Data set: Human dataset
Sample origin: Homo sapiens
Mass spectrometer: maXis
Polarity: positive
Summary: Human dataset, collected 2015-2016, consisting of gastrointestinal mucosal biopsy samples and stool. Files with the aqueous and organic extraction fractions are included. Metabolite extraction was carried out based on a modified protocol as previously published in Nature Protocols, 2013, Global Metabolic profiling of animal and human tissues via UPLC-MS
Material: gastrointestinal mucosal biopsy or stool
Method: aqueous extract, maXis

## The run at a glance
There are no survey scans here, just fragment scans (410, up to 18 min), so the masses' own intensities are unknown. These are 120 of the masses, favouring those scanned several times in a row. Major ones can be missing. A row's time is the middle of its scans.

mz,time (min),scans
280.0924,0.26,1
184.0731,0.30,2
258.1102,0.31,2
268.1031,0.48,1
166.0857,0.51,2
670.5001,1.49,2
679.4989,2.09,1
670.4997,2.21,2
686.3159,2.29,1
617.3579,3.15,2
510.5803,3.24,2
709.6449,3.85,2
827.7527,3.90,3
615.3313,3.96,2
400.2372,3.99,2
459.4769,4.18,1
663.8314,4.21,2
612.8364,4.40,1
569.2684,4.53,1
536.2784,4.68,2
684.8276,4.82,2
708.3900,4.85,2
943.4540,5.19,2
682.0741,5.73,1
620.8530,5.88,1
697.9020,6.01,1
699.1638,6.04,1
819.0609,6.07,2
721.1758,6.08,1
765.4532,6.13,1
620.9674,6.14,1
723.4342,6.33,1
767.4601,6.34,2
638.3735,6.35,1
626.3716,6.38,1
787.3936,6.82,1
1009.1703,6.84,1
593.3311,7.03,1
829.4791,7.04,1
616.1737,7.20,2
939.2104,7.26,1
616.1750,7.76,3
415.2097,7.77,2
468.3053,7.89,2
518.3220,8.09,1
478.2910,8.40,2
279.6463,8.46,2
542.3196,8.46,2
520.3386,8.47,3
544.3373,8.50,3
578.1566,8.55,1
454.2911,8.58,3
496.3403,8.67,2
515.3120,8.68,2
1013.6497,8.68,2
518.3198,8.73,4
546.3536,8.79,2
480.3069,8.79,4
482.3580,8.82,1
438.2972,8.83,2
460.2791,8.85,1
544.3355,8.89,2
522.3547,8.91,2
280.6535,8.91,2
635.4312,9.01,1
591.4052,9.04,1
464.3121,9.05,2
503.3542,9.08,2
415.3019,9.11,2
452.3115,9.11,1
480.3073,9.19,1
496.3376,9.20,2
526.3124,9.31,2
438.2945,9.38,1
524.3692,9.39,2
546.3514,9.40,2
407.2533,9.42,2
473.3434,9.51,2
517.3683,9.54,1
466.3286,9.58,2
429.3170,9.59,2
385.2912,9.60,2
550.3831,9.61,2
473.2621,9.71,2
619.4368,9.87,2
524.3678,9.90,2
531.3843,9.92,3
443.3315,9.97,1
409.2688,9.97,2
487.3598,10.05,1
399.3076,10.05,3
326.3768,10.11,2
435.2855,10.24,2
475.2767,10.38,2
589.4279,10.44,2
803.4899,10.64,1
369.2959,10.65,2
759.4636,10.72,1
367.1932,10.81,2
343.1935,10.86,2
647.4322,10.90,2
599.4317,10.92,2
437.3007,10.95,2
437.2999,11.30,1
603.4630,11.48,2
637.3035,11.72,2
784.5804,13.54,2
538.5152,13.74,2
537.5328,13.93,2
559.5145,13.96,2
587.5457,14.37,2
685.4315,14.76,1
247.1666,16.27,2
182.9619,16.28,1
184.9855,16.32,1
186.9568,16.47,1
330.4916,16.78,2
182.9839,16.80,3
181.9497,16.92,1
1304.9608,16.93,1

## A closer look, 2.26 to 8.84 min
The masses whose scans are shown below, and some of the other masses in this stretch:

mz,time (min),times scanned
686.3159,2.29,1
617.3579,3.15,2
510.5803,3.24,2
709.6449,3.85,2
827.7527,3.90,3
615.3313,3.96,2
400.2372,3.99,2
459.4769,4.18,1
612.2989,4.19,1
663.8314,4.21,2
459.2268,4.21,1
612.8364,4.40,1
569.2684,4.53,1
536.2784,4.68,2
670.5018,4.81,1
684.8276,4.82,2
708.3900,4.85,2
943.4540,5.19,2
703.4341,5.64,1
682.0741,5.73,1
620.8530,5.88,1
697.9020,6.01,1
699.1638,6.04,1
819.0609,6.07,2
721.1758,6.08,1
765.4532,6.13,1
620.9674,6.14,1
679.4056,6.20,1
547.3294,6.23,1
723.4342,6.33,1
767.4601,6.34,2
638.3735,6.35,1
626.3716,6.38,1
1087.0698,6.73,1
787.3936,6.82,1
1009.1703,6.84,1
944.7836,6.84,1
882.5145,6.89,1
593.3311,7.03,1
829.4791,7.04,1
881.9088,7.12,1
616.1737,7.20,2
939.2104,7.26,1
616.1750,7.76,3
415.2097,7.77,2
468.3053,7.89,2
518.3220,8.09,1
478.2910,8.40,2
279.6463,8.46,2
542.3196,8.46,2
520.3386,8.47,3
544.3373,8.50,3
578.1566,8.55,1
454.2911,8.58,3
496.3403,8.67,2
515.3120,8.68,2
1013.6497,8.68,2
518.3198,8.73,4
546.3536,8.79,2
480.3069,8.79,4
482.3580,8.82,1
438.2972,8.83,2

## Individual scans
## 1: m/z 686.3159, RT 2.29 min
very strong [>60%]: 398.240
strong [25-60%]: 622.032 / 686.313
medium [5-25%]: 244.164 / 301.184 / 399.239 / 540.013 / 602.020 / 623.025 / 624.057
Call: Ion C29H48N7O10S+, likely [M+H]+ of C29H47N7O10S; structure open. This scan alone may not settle the call.
Fragment ions:
244.164 C11H22N3O3+
686.313 precursor
Possible structures for C29H47N7O10S [M+H]+ (probability):
CSCCC(NC(C)=O)C(=O)NC(CC(=O)O)C(=O)N1CCCC1C(=O)NCC(=O)N1CCCC1C(=O)NC(CCCCN)C(=O)O (in silico): 0.17
none of these: 0.83

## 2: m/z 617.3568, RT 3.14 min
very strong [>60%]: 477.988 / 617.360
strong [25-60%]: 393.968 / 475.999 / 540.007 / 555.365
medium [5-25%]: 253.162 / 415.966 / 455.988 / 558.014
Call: Best ion formula, uncertain: C26H49N8O9+. This scan alone may not settle the call. Some main peaks are unassigned, so the spectrum may be mixed.

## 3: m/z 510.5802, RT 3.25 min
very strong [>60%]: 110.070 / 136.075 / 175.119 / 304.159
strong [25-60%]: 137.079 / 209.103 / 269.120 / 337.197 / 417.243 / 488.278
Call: Unassigned.

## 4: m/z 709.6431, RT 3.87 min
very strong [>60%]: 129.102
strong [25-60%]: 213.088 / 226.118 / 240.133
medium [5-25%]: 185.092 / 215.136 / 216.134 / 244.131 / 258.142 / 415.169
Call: Ranked ion formulas (unconfirmed): C43H85N2O5+ 0.23.

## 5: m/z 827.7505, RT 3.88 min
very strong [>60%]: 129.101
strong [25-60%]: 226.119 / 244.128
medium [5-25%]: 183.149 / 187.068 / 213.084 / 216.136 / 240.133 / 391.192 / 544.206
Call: Not annotated.

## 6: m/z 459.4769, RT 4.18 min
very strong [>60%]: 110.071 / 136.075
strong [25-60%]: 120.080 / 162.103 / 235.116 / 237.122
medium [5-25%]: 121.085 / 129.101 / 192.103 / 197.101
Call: Low-mass fragments fit 120.080 C8H10N+.

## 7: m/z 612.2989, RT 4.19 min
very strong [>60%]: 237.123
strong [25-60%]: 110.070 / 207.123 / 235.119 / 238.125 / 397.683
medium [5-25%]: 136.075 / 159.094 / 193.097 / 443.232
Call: Unknown.

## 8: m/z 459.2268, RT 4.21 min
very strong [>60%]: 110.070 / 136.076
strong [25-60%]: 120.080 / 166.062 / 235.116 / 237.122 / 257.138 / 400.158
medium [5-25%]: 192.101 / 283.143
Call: Low-mass fragments fit 120.080 C8H10N+.

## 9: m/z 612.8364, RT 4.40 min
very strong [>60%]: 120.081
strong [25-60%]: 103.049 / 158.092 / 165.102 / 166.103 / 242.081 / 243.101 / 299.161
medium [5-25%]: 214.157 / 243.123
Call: Low-mass fragments fit 120.081 C8H10N+, 103.049 C3H7N2O2+.

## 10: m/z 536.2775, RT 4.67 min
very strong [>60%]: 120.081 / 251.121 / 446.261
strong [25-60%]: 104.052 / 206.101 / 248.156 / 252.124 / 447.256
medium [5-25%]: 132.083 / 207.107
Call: Low-mass fragments fit 120.081 C8H10N+.

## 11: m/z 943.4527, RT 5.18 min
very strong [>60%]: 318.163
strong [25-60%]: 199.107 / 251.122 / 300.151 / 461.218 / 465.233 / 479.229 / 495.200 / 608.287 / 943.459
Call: Best ion formula, uncertain: C45H67N8O12S+.

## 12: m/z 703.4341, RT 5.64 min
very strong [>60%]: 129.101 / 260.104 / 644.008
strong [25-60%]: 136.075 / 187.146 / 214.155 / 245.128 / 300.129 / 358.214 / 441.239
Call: Unassigned.

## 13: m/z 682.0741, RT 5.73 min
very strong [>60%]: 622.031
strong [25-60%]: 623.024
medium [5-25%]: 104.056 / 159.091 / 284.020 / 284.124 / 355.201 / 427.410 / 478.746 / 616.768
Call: Low-mass fragments fit 159.091 C10H11N2+.

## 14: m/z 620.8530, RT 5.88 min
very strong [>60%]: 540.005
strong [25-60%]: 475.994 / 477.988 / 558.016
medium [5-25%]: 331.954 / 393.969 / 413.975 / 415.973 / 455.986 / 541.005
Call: Reads as inorganic or metal-containing ion.

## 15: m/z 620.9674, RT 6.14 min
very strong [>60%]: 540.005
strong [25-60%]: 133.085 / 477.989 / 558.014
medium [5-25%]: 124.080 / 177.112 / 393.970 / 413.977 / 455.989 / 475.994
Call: Reads as inorganic or metal-containing ion. This scan alone may not settle the call.

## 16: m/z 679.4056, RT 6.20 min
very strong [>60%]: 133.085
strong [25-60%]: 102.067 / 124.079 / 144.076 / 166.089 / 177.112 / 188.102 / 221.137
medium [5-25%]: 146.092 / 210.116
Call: Tentatively HO-PEG15-OH, OCCOCCOCCOCCOCCOCCOCCOCCOCCOCCOCCOCCOCCOCCOCCO (C30H62O16, [M+H]+). This scan alone may not settle the call.
Fragment ions:
133.085 C6H13O3+
177.112 C8H17O4+
221.137 C10H21O5+
Possible structures for C30H62O16 [M+H]+ (probability):
HO-PEG15-OH, OCCOCCOCCOCCOCCOCCOCCOCCOCCOCCOCCOCCOCCOCCOCCO: 0.53
none of these: 0.47

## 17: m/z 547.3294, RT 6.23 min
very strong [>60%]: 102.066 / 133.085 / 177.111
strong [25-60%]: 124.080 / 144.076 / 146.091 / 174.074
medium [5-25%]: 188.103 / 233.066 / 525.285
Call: Tentatively dodecaethylene glycol, OCCOCCOCCOCCOCCOCCOCCOCCOCCOCCOCCOCCO (C24H50O13, [M+H]+). Some main peaks are unassigned, so the spectrum may be mixed.

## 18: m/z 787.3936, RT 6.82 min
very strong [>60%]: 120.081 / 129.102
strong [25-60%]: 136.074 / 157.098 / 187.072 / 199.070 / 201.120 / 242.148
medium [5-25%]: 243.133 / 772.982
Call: Low-mass fragments fit 120.081 C8H10N+.

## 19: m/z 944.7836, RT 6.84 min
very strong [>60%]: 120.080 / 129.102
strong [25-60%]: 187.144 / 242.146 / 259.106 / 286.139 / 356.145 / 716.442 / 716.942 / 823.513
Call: Low-mass fragments fit 120.080 C8H10N+.

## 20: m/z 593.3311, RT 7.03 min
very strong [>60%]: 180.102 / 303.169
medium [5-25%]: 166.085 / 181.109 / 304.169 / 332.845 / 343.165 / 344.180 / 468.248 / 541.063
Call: Ion C33H45N4O6+, likely [M+H]+ of C33H44N4O6; structure open.
Fragment ions:
180.102 C10H14NO2+
181.109 C8H13N4O+
303.169 C17H23N2O3+
304.169 C21H22NO+
343.165 C19H23N2O4+
344.180 C15H26N3O6+
Possible structures for C33H44N4O6 [M+H]+ (probability):
Urobilinogen, CCC1=C(C)C(Cc2[nH]c(Cc3[nH]c(CC4NC(=O)C(C)=C4CC)c(C)c3CCC(=O)O)c(CCC(=O)O)c2C)NC1=O: 0.47
CCC1=C(C)C(Cc2[nH]c(Cc3[nH]c(C=C4NC(=O)C(C)C4CC)c(C)c3CCC(=O)O)c(CCC(=O)O)c2C)NC1=O: 0.05
CCC1=C(C)C(Cc2[nH]c(Cc3[nH]c(CC4NC(=O)C(CC)=C4C)c(C)c3CCC(=O)O)c(CCC(=O)O)c2C)NC1=O: 0.04
C=CC1=C(O)NC(Cc2[nH]c(Cc3[nH]c(C=C4NC(=O)C(C)C4CC)c(C)c3CCC(=O)O)c(CCC(=O)O)c2C)C1C: 0.03
none of these: 0.41

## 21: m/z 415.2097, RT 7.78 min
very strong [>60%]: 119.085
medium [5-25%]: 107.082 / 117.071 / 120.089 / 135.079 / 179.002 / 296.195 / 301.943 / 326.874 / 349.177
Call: Best ion formula, uncertain: C24H31O6+.
Fragment ions:
117.071 C9H9+
119.085 C9H11+
135.079 C9H11O+
349.177 C23H25O3+

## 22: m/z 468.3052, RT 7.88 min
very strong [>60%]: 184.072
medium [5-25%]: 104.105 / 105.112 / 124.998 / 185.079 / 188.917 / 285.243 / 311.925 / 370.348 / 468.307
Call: Best ion formula, uncertain: C22H47NO7P+. Class: Glycerophospholipids.
Fragment ions:
124.998 C2H6O4P+
184.072 C5H15NO4P+
185.079 C9H13O4+
285.243 C17H33O3+
468.307 precursor

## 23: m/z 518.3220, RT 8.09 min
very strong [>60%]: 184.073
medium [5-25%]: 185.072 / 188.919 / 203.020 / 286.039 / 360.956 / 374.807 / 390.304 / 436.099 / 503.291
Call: Best ion formula, uncertain: C26H49NO7P+.

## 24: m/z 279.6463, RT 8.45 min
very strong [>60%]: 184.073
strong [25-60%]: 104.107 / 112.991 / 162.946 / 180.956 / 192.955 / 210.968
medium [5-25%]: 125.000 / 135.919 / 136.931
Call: Not annotated.

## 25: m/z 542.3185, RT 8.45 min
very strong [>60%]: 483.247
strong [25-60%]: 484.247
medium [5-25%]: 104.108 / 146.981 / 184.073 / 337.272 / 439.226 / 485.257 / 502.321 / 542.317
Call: Best ion formula, uncertain: C26H50NNaO7P+. Class: Glycerophospholipids.
Fragment ions:
146.981 C2H5NaO4P+
483.247 C23H41NaO7P+ (loss of C3H9N)
542.317 precursor

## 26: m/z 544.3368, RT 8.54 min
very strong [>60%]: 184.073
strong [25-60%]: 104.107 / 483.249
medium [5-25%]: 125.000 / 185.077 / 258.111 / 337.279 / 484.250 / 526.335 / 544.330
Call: A weak lead: LPC 20:4, C28H50NO7P, [M+H]+.
Fragment ions:
104.107 C5H14NO+
125.000 C2H6O4P+
184.073 C5H15NO4P+

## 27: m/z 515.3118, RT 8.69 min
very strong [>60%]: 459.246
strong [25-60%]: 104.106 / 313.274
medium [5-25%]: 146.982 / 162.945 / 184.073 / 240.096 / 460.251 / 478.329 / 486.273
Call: Neutral losses: C4H8 to 459.246. Low-mass fragments fit 104.106 C5H14NO+.

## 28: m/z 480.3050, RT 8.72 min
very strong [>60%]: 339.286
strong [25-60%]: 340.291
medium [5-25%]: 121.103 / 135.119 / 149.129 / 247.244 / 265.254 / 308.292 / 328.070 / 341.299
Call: Best ion formula, uncertain: C23H47NO7P+.
Fragment ions:
308.292 C20H38NO+
339.286 C21H39O3+

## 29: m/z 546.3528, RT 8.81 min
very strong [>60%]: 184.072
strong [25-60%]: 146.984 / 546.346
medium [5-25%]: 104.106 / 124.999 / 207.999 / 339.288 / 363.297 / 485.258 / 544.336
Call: Best ion formula, uncertain: C28H53NO7P+. Class: Glycerophospholipids.
Fragment ions:
104.106 C5H14NO+
124.999 C2H6O4P+
146.984 C4H4O4P+
184.072 C5H15NO4P+
207.999 C5H7NO6P+
339.288 C21H39O3+

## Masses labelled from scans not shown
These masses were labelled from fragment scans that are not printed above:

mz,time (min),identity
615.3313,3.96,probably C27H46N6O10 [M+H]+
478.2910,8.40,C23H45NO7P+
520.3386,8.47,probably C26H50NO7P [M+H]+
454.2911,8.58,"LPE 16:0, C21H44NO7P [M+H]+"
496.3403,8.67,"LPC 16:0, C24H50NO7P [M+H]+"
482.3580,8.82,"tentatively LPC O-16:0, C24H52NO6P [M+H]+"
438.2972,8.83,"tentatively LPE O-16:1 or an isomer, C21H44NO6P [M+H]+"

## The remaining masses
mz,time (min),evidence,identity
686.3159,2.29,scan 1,probably C29H47N7O10S [M+H]+
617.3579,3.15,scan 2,tentatively C26H49N8O9+ (the spectrum may be mixed)
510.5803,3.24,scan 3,unassigned
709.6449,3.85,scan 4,unassigned
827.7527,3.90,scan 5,unassigned
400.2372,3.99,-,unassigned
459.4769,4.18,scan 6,unassigned
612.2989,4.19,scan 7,unassigned
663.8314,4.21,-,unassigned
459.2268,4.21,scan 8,unassigned
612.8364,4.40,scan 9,unassigned
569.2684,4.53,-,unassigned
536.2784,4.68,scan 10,unassigned
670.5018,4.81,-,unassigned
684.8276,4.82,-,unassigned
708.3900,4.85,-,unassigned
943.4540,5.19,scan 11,tentatively C45H67N8O12S+
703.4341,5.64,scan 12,unassigned
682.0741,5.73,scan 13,unassigned
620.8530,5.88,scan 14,probably an inorganic or metal-containing ion
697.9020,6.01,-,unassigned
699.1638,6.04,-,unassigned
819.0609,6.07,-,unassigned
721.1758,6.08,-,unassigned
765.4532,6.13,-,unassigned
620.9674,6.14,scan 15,probably an inorganic or metal-containing ion
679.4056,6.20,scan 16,"tentatively HO-PEG15-OH, C30H62O16 [M+H]+, usually a lab contaminant"
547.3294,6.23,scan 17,"tentatively dodecaethylene glycol, C24H50O13 [M+H]+ (the spectrum may be mixed), usually a lab contaminant"
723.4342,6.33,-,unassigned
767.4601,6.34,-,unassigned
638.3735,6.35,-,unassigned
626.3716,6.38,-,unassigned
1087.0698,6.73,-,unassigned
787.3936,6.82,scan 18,unassigned
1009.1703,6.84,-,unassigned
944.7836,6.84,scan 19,unassigned
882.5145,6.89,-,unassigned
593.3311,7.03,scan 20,probably C33H44N4O6 [M+H]+
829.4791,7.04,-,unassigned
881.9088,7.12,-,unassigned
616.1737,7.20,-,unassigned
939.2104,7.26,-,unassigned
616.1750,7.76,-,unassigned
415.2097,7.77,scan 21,tentatively C24H31O6+
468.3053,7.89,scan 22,tentatively C22H47NO7P+
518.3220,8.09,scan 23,tentatively C26H49NO7P+
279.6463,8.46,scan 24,unassigned
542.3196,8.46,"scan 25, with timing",probably [M+Na]+ of the molecule that gives 520.3386 (C26H50NO7P)
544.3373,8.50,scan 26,"tentatively LPC 20:4, C28H50NO7P [M+H]+"
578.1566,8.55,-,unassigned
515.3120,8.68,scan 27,unassigned
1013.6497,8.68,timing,probably [2M+Na]+ of the molecule that gives 496.3403 (LPC 16:0)
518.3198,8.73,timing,probably [M+Na]+ of the molecule that gives 496.3403 (LPC 16:0)
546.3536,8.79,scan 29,tentatively C28H53NO7P+
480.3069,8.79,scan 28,tentatively C23H47NO7P+

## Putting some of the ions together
- At 8.47 min, 2 masses probably come from one molecule, C26H50NO7P: 520.3386 [M+H]+ and 542.3196 [M+Na]+.
- At 8.67 min, 3 masses probably come from one molecule, LPC 16:0 (C24H50NO7P): 496.3403 [M+H]+, 518.3198 [M+Na]+ and 1013.6497 [2M+Na]+.